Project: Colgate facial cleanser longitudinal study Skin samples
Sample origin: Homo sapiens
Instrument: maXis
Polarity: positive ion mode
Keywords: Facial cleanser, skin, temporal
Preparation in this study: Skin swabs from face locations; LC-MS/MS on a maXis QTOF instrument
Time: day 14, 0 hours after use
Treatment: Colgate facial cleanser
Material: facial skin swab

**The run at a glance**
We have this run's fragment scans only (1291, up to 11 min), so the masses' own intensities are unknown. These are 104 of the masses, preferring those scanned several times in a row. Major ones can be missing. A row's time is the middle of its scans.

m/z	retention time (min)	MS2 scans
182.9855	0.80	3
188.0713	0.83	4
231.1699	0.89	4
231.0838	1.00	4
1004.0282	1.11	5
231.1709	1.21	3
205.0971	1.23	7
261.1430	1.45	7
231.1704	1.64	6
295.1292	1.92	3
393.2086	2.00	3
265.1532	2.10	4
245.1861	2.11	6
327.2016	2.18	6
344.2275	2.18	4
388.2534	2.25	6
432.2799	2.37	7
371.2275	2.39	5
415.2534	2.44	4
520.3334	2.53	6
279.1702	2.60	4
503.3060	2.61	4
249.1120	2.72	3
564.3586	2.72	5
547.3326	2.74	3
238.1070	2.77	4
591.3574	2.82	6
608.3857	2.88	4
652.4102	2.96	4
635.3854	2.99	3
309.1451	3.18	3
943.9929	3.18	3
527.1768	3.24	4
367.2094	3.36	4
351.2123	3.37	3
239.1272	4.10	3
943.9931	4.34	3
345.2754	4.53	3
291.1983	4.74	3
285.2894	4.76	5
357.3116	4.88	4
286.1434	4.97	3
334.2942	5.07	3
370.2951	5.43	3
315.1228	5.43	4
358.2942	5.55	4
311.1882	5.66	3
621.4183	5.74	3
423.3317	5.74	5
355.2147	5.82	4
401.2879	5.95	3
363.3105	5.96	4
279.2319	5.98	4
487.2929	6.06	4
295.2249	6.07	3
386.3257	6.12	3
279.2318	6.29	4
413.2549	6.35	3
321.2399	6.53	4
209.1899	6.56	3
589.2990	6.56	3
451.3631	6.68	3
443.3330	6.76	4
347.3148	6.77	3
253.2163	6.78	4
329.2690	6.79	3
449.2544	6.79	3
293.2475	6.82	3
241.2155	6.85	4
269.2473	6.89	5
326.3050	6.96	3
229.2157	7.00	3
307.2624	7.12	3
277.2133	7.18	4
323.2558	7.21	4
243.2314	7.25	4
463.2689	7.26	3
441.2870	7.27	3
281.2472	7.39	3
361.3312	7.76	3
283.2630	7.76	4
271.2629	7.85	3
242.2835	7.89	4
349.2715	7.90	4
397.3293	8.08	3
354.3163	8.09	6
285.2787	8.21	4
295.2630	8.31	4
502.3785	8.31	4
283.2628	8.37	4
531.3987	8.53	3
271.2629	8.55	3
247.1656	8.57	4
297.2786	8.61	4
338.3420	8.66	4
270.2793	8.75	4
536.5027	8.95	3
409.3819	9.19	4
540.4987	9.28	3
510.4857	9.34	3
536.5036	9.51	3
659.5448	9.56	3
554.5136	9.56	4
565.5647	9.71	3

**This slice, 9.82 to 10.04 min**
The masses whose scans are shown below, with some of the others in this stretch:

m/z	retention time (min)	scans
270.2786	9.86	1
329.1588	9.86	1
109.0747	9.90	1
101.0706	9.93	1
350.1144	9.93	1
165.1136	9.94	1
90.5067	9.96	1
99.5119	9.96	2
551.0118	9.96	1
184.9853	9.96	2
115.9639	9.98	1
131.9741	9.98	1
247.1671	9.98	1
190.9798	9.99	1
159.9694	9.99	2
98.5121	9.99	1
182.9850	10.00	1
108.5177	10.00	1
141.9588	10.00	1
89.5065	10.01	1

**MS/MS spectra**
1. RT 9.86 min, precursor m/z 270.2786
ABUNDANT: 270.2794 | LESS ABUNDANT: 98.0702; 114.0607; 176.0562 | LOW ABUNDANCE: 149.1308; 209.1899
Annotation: Best ion formula, uncertain: C17H36NO+.

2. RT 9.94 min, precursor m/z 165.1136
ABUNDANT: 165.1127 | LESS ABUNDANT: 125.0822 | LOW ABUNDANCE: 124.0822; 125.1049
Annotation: C8H13N4+; most likely C8H12N4 as [M+H]+. No structure assigned. A better scan would help confirm this. (p = 0.70).
Annotated peaks:
- 165.1127 C8H13N4+ (precursor)
- 125.0822 C5H9N4+ loss of C3H4

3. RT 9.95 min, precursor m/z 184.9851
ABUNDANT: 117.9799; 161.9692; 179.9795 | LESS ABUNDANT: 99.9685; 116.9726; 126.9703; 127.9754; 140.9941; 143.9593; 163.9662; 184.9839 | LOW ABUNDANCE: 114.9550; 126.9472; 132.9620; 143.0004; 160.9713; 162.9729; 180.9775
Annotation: Likely inorganic or metal-containing ion. (p = 0.80)

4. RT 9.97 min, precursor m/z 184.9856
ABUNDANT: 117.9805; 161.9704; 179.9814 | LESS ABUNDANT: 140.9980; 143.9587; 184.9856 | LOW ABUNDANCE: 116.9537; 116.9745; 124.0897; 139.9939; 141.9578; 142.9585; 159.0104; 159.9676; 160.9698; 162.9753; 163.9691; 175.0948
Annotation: Likely inorganic or metal-containing ion. (p = 0.80)

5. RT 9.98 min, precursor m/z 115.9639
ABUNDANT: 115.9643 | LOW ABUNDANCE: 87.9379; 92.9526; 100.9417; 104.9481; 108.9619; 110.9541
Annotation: Likely inorganic or metal-containing ion. A better scan would help confirm this. (p = 0.63)

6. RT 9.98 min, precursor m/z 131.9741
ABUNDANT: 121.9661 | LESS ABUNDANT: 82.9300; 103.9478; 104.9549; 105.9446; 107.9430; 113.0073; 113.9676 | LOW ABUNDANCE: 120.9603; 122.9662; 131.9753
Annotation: Likely iron adduct ion: FeC2H6NO2+. (p = 0.97)

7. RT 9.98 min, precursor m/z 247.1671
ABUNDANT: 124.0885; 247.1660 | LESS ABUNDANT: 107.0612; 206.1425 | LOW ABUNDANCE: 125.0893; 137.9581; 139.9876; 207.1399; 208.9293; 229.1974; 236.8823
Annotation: The ion is C12H19N6+. A better scan would help confirm this. Some main peaks are unassigned, so the spectrum may be mixed.

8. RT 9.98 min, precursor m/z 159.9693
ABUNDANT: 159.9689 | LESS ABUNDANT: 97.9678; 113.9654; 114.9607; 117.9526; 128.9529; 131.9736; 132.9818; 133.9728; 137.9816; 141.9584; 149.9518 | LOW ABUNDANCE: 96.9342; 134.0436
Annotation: Best ion formula, uncertain: C4H2NO4S+.

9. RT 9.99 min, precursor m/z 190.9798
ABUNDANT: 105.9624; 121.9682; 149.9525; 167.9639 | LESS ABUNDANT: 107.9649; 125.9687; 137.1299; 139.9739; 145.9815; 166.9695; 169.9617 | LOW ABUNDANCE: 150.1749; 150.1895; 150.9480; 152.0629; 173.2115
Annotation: Likely inorganic or metal-containing ion. (p = 0.80)

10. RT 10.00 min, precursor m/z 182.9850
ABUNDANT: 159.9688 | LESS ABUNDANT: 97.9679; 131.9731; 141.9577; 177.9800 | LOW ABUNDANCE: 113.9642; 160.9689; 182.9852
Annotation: Likely inorganic or metal-containing ion. (p = 0.80)

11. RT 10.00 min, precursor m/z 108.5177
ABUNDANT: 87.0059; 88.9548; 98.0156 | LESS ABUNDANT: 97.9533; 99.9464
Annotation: Likely inorganic or metal-containing ion. A better scan would help confirm this. (p = 0.74)

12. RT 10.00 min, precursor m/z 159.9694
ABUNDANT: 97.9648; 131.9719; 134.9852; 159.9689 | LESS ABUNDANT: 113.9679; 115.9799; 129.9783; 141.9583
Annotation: Likely inorganic or metal-containing ion. (p = 0.80)

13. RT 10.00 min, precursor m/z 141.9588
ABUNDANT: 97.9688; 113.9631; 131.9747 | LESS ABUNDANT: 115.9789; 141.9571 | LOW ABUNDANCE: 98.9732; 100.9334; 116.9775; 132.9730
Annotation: Likely inorganic or metal-containing ion. (p = 0.80)

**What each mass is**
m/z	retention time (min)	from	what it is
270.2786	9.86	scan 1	tentatively C17H36NO+
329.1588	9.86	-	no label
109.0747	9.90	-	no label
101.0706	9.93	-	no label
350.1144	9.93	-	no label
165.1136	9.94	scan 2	probably C8H12N4 [M+H]+
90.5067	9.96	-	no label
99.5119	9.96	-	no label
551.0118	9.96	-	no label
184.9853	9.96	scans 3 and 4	probably an inorganic or metal-containing ion
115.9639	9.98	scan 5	probably an inorganic or metal-containing ion
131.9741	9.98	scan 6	probably an iron adduct ion
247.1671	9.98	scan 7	probably C12H19N6+ (the spectrum may be mixed)
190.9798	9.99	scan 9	probably an inorganic or metal-containing ion
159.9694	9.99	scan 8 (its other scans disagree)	tentatively C4H2NO4S+
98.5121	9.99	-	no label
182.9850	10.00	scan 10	probably an inorganic or metal-containing ion
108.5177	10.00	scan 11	probably an inorganic or metal-containing ion
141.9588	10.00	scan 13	probably an inorganic or metal-containing ion
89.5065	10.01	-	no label